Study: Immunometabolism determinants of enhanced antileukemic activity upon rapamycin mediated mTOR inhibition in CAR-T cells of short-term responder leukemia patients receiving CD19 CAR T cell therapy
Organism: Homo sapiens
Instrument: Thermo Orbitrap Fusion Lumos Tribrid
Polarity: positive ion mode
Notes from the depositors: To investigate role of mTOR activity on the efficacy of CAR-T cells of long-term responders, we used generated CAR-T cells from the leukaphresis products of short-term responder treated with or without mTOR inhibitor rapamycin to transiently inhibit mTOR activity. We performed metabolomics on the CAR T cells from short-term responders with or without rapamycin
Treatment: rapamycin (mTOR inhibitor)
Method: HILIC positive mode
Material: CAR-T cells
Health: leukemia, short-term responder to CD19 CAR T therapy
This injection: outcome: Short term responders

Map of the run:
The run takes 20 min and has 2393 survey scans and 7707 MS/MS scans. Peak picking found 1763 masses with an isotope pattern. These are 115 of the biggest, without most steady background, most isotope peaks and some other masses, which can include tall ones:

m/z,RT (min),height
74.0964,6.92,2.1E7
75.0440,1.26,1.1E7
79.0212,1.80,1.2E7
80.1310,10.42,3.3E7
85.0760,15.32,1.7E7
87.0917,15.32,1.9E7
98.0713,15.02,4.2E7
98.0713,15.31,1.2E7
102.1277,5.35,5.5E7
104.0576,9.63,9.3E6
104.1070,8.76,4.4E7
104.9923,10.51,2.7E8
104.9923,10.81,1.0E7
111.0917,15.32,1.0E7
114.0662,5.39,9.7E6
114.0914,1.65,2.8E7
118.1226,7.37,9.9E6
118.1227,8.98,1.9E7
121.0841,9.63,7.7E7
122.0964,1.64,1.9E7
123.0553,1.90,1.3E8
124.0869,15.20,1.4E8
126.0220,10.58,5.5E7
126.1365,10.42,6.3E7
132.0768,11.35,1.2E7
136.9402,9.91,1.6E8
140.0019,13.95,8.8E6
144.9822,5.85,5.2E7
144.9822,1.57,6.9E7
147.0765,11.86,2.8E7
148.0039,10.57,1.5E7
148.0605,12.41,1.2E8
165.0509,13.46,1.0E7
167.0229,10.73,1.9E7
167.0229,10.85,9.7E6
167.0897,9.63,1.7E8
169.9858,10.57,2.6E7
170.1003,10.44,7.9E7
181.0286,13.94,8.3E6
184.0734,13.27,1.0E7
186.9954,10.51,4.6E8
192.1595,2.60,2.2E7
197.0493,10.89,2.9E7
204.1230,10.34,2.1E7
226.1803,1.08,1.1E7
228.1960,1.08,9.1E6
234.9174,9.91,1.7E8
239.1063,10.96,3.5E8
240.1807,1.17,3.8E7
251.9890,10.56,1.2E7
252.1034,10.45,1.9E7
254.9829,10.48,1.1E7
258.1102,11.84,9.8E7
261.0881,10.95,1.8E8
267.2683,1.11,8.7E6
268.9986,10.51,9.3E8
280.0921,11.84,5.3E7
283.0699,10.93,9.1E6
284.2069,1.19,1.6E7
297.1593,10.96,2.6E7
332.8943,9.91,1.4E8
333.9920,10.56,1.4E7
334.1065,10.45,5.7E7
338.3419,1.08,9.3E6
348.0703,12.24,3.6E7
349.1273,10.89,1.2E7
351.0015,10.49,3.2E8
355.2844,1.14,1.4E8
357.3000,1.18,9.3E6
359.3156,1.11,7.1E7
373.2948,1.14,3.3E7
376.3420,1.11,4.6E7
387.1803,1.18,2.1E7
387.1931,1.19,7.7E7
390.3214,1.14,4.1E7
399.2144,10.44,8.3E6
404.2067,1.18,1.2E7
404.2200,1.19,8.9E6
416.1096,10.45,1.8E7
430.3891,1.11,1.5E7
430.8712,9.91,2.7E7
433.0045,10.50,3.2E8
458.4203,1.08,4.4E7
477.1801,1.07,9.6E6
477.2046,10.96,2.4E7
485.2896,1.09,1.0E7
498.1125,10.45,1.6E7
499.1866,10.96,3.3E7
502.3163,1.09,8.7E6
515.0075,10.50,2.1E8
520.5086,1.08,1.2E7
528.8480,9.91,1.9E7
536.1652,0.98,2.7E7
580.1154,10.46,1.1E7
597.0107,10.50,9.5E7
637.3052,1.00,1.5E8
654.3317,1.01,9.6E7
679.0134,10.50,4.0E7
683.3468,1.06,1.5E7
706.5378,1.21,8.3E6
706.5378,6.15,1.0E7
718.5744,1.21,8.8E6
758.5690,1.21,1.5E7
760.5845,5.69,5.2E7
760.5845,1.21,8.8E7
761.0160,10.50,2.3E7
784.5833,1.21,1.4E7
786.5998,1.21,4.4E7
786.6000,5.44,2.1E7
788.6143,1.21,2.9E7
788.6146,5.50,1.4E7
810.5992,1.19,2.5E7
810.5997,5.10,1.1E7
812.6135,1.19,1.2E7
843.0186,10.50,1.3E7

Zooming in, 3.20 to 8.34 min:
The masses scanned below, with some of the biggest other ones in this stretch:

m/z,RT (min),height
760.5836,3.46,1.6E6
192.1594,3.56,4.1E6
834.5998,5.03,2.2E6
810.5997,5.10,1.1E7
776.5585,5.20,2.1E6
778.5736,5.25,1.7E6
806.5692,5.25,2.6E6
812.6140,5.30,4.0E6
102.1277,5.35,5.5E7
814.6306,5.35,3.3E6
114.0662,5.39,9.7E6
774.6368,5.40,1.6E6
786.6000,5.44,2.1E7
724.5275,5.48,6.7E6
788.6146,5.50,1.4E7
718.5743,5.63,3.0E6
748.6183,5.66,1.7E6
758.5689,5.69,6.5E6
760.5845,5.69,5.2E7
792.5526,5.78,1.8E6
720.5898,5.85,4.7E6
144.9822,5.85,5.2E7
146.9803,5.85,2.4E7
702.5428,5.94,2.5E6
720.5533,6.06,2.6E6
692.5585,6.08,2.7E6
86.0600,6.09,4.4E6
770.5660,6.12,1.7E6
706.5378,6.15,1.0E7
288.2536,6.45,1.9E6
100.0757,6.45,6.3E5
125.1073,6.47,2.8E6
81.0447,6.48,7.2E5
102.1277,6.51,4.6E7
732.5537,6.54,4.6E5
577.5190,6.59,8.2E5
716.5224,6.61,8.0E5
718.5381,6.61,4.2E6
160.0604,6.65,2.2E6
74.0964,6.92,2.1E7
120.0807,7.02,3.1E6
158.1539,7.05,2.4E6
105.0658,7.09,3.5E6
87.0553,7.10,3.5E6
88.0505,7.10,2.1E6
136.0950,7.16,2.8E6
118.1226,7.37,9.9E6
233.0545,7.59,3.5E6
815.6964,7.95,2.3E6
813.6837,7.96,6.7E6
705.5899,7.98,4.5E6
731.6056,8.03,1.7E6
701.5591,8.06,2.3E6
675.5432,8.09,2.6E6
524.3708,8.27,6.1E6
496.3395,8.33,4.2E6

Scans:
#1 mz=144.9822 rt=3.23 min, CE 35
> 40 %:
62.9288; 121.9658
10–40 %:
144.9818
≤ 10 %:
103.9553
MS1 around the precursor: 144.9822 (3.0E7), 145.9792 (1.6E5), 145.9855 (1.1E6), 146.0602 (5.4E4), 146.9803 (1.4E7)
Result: Reads as inorganic or metal-containing ion.

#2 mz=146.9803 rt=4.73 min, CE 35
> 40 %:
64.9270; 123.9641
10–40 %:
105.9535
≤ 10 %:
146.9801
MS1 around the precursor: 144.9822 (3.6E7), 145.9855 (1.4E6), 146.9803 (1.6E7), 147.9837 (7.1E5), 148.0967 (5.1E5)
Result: Reads as inorganic or metal-containing ion.

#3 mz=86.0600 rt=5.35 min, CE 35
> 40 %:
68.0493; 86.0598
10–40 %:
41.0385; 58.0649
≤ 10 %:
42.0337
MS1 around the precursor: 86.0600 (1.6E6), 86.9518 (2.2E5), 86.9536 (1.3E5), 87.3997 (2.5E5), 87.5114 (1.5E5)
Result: Ion formula C4H8NO+; adduct and structure open.
Fragment ions: 86.0598 C4H8NO+ precursor; 68.0493 C4H6N+ (loss of H2O); 58.0649 C3H8N+ (loss of CO); 41.0385 C3H5+ (loss of CH3NO)

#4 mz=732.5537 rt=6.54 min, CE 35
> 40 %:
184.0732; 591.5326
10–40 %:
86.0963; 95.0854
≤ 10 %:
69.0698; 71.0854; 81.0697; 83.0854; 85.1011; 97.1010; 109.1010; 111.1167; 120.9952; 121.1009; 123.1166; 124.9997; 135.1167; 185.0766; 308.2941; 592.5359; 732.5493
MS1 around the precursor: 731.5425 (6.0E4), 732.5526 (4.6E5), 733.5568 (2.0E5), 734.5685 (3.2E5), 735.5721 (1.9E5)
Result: Ion formula C40H79NO8P+; adduct and structure open. Likely class: Glycerophospholipids.
Fragment ions: 732.5493 C40H79NO8P+ precursor; 591.5326 C38H71O4+; 184.0732 C5H15NO4P+; 124.9997 C2H6O4P+; 109.1010 C8H13+; 97.1010 C7H13+; 95.0854 C7H11+; 86.0963 C5H12N+; 85.1011 C6H13+; 83.0854 C6H11+; 81.0697 C6H9+; 71.0854 C5H11+; 69.0698 C5H9+

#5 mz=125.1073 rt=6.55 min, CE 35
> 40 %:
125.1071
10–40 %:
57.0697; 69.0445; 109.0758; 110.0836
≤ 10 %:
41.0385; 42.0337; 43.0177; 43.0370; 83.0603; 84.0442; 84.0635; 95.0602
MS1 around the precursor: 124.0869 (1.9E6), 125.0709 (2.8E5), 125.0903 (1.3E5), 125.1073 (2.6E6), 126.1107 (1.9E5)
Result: Ion formula C7H13N2+; adduct and structure open. Likely class: Azoles.
Fragment ions: 125.1071 C7H13N2+ precursor; 109.0758 C6H9N2+ (loss of CH4); 95.0602 C5H7N2+ (loss of C2H6); 69.0445 C3H5N2+ (loss of C4H8); 57.0697 C4H9+ (loss of C3H4N2); 42.0337 C2H4N+ (loss of C5H9N); 41.0385 C3H5+ (loss of C4H8N2)

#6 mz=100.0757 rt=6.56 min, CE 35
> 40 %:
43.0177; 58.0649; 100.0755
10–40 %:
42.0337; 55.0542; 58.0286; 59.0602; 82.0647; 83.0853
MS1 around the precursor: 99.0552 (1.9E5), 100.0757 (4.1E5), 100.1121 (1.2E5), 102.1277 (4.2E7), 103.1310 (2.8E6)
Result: C5H10NO+; most likely C5H9NO as [M+H]+. No structure assigned. Likely class: Organooxygen compounds.
Fragment ions: 100.0755 C5H10NO+ precursor; 82.0647 C5H8N+ (loss of H2O); 58.0649 C3H8N+ (loss of C2H2O); 58.0286 C2H4NO+ (loss of C3H6); 55.0542 C4H7+ (loss of CH3NO); 43.0177 C2H3O+ (loss of C3H7N); 42.0337 C2H4N+ (loss of C3H6O)
Structure candidates for C5H9NO [M+H]+, most likely first: 4-methyliminobutan-2-one, CN=CCC(C)=O 0.11; 4-iminopentan-2-one, CC(=N)CC(C)=O 0.11; not listed 0.78

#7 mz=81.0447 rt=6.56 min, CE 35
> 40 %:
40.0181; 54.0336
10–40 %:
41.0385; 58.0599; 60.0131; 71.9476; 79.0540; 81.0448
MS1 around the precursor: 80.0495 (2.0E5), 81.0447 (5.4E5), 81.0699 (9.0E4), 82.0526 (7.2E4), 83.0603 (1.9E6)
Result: Ion formula C4H5N2+; adduct and structure open.
Fragment ions: 81.0448 C4H5N2+ precursor; 54.0336 C3H4N+ (loss of HCN); 41.0385 C3H5+ (loss of CN2); 40.0181 C2H2N+ (loss of C2H3N)

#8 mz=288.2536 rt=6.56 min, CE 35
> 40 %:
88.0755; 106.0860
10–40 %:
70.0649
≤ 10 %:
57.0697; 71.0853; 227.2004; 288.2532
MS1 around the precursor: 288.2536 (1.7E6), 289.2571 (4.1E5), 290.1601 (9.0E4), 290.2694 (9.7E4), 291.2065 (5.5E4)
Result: C16H33NO3, seen as [M+H]+. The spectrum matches Lauryl diethanolamide, CCCCCCCCCCCC(=O)N(CCO)CCO (MSI level 2). Chain isomers are possible. Class: Lipids and lipid-like molecules > Fatty Acyls.
Fragment ions: 288.2532 C16H34NO3+ precursor; 227.2004 C14H27O2+ (loss of C2H7NO); 106.0860 C4H12NO2+; 88.0755 C4H10NO+; 71.0853 C5H11+; 70.0649 C4H8N+; 57.0697 C4H9+

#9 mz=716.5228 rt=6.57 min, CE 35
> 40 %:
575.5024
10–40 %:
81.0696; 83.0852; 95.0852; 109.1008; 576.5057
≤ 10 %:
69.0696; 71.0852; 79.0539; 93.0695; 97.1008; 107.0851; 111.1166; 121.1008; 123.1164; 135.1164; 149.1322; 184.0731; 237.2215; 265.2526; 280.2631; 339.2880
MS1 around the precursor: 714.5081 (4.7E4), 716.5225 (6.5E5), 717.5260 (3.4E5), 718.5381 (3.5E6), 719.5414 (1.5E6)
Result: [M+H]+ of PE 34:2, C39H74NO8P (rule-based lipid annotation).
Fragment ions: 575.5024 C37H67O4+; 135.1164 C10H15+; 123.1164 C9H15+; 121.1008 C9H13+; 109.1008 C8H13+; 107.0851 C8H11+; 97.1008 C7H13+; 95.0852 C7H11+; 83.0852 C6H11+; 81.0696 C6H9+; 79.0539 C6H7+; 69.0696 C5H9+

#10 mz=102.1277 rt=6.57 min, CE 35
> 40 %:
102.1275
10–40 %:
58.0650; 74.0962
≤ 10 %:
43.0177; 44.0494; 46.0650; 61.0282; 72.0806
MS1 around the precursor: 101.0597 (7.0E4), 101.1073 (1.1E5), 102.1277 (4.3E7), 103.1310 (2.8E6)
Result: Ion formula C6H16N+; adduct and structure open. Likely class: Organonitrogen compounds.
Fragment ions: 102.1275 C6H16N+ precursor; 74.0962 C4H12N+ (loss of C2H4); 72.0806 C4H10N+ (loss of C2H6); 58.0650 C3H8N+ (loss of C3H8); 46.0650 C2H8N+ (loss of C4H8); 44.0494 C2H6N+ (loss of C4H10)

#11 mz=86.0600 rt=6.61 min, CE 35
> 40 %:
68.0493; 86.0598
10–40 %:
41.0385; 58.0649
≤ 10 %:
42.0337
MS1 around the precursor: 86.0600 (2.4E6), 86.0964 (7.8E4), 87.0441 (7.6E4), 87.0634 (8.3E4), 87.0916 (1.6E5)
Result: C4H8NO+; most likely C4H7NO as [M+H]+. No structure assigned.
Fragment ions: 86.0598 C4H8NO+ precursor; 68.0493 C4H6N+ (loss of H2O); 58.0649 C3H8N+ (loss of CO); 41.0385 C3H5+ (loss of CH3NO)

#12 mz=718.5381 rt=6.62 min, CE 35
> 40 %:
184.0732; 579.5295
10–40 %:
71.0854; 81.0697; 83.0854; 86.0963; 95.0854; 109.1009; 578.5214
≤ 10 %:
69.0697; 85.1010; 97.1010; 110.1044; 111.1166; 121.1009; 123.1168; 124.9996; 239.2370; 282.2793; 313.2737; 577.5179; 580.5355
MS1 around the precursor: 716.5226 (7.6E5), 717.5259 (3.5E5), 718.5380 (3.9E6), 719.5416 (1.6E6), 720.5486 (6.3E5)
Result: Level 3: PC 31:1 | C39H76NO8P | [M+H]+. Sum composition; the individual chains are not resolved.
Fragment ions: 577.5179 C37H69O4+; 282.2793 C18H36NO+; 184.0732 C5H15NO4P+; 124.9996 C2H6O4P+; 123.1168 C9H15+; 109.1009 C8H13+; 97.1010 C7H13+; 95.0854 C7H11+; 86.0963 C5H12N+; 85.1010 C6H13+; 83.0854 C6H11+; 81.0697 C6H9+; 71.0854 C5H11+; 69.0697 C5H9+

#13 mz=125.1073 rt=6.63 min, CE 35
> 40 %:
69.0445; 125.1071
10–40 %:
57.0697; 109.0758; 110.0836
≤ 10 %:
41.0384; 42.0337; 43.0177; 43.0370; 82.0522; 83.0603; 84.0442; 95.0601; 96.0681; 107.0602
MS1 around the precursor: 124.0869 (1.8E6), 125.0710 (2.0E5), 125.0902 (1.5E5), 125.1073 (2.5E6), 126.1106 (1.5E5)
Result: Ion formula C7H13N2+; adduct and structure open. Likely class: Azoles.
Fragment ions: 125.1071 C7H13N2+ precursor; 109.0758 C6H9N2+ (loss of CH4); 95.0601 C5H7N2+ (loss of C2H6); 69.0445 C3H5N2+ (loss of C4H8); 57.0697 C4H9+ (loss of C3H4N2); 42.0337 C2H4N+ (loss of C5H9N); 41.0384 C3H5+ (loss of C4H8N2)

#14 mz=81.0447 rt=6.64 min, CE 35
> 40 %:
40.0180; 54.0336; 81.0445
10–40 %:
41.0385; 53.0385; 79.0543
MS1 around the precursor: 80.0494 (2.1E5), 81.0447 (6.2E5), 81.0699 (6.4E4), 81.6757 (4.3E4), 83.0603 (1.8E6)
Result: Ion formula C4H5N2+; adduct and structure open.
Fragment ions: 81.0445 C4H5N2+ precursor; 54.0336 C3H4N+ (loss of HCN); 41.0385 C3H5+ (loss of CN2); 40.0180 C2H2N+ (loss of C2H3N)

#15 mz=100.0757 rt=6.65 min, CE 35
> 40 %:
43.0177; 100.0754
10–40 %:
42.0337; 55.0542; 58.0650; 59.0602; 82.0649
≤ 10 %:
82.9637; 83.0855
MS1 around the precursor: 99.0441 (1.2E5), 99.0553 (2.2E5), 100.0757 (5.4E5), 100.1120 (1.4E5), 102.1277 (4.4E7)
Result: C5H10NO+; most likely C5H9NO as [M+H]+. No structure assigned. Likely class: Organooxygen compounds.
Fragment ions: 100.0754 C5H10NO+ precursor; 82.0649 C5H8N+ (loss of H2O); 58.0650 C3H8N+ (loss of C2H2O); 55.0542 C4H7+ (loss of CH3NO); 43.0177 C2H3O+ (loss of C3H7N); 42.0337 C2H4N+ (loss of C3H6O)
Structure candidates for C5H9NO [M+H]+, most likely first: 4-methyliminobutan-2-one, CN=CCC(C)=O 0.11; 4-iminopentan-2-one, CC(=N)CC(C)=O 0.11; not listed 0.78

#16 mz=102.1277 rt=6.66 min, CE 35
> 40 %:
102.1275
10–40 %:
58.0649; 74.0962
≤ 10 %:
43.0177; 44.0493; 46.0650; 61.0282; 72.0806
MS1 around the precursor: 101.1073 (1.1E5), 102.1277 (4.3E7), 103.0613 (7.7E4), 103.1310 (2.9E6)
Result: Ion formula C6H16N+; adduct and structure open. Likely class: Organonitrogen compounds.
Fragment ions: 102.1275 C6H16N+ precursor; 74.0962 C4H12N+ (loss of C2H4); 72.0806 C4H10N+ (loss of C2H6); 58.0649 C3H8N+ (loss of C3H8); 46.0650 C2H8N+ (loss of C4H8); 44.0493 C2H6N+ (loss of C4H10)

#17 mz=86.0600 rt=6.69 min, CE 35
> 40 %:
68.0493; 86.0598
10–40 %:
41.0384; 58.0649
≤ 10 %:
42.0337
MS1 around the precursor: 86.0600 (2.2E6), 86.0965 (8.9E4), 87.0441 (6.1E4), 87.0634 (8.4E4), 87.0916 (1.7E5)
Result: Ion formula C4H8NO+; adduct and structure open.
Fragment ions: 86.0598 C4H8NO+ precursor; 68.0493 C4H6N+ (loss of H2O); 58.0649 C3H8N+ (loss of CO); 41.0384 C3H5+ (loss of CH3NO)

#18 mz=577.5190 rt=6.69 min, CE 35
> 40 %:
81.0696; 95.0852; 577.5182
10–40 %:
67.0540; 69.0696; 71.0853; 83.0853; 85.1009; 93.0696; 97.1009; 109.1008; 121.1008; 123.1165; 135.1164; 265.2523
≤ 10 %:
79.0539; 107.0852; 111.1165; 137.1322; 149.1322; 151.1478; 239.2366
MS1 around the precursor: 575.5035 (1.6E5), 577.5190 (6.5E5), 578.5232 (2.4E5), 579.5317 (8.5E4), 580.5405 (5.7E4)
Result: Ion formula C37H69O4+; adduct and structure open. Likely class: Glycerolipids.
Fragment ions: 577.5182 C37H69O4+ precursor; 265.2523 C18H33O+; 239.2366 C16H31O+; 151.1478 C11H19+; 149.1322 C11H17+; 137.1322 C10H17+; 135.1164 C10H15+; 123.1165 C9H15+; 121.1008 C9H13+; 111.1165 C8H15+; 109.1008 C8H13+; 107.0852 C8H11+; 97.1009 C7H13+; 95.0852 C7H11+; 93.0696 C7H9+; 85.1009 C6H13+; 83.0853 C6H11+; 81.0696 C6H9+; 79.0539 C6H7+; 71.0853 C5H11+; 69.0696 C5H9+; 67.0540 C5H7+

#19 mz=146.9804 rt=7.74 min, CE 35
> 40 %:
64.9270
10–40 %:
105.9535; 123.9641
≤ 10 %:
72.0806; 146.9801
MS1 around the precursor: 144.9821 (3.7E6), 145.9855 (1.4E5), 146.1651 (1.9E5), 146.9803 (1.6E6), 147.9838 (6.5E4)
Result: Reads as inorganic or metal-containing ion.

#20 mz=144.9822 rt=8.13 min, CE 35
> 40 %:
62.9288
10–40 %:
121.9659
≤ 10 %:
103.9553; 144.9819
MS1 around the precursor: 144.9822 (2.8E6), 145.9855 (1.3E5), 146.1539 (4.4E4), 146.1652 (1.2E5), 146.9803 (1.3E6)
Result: Reads as inorganic or metal-containing ion.

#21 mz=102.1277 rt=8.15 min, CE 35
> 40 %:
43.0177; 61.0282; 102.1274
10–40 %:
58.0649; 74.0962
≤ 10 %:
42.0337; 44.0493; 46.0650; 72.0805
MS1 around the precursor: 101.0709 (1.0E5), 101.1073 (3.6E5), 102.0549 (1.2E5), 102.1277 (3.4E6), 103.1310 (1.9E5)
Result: Ion formula C6H16N+; adduct and structure open.

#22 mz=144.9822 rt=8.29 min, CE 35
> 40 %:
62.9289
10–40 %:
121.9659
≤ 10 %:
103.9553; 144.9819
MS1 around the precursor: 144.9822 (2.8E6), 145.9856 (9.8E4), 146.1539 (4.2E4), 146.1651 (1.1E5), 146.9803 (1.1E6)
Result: Reads as inorganic or metal-containing ion.

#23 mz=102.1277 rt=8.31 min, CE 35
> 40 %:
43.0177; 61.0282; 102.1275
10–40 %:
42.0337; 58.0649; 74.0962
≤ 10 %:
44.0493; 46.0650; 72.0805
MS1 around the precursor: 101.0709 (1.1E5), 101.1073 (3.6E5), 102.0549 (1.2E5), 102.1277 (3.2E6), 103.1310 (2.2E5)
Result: Ion formula C6H16N+; adduct and structure open.

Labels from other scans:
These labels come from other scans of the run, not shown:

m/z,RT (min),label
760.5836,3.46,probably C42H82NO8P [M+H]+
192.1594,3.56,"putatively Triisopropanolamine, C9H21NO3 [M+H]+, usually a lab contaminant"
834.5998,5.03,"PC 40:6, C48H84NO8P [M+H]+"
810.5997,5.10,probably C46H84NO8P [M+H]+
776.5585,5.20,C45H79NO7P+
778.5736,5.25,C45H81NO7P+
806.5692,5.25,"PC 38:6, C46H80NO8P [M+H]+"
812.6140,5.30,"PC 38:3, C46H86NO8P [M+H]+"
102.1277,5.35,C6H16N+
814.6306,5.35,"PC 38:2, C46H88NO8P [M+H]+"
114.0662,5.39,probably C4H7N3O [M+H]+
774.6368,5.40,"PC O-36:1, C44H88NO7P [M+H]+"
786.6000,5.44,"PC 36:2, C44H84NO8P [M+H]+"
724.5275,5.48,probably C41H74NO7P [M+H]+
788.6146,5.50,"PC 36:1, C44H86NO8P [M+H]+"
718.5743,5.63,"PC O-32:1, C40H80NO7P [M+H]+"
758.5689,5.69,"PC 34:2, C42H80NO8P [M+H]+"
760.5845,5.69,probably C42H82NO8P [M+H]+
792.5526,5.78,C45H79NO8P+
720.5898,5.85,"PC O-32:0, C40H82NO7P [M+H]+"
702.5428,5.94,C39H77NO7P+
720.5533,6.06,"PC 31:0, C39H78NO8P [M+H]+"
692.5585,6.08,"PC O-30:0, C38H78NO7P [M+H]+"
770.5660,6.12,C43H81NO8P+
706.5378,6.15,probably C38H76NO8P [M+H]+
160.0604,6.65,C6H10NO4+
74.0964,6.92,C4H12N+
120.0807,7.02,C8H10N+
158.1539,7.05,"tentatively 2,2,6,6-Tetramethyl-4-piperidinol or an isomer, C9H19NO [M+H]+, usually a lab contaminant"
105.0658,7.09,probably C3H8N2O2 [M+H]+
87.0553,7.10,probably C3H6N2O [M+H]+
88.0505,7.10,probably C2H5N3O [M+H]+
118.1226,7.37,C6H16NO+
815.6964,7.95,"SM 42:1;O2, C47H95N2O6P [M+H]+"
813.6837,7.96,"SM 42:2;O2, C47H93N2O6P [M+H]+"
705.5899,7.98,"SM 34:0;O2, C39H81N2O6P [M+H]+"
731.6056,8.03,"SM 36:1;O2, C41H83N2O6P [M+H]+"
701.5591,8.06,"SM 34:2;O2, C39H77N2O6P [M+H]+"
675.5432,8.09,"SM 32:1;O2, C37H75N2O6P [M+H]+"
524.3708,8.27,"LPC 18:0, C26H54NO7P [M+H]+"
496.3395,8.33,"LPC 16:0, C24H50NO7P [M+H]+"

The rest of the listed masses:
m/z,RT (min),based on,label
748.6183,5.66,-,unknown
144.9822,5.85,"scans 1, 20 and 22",probably an inorganic or metal-containing ion
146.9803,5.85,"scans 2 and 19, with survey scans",probably an isotope peak of 144.9822
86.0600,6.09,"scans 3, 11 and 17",probably C4H7NO [M+H]+
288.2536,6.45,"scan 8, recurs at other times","putatively Lauryl diethanolamide or an isomer, C16H33NO3 [M+H]+, usually a lab contaminant (perhaps background, or a peak's tail)"
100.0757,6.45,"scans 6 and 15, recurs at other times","probably C5H9NO [M+H]+ (perhaps background, or a peak's tail)"
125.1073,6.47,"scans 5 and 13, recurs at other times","C7H13N2+ (perhaps background, or a peak's tail)"
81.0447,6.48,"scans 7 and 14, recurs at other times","C4H5N2+ (perhaps background, or a peak's tail)"
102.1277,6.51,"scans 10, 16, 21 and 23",C6H16N+
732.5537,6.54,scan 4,C40H79NO8P+
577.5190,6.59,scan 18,C37H69O4+
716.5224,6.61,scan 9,"PE 34:2, C39H74NO8P [M+H]+"
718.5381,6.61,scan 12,"PC 31:1, C39H76NO8P [M+H]+"
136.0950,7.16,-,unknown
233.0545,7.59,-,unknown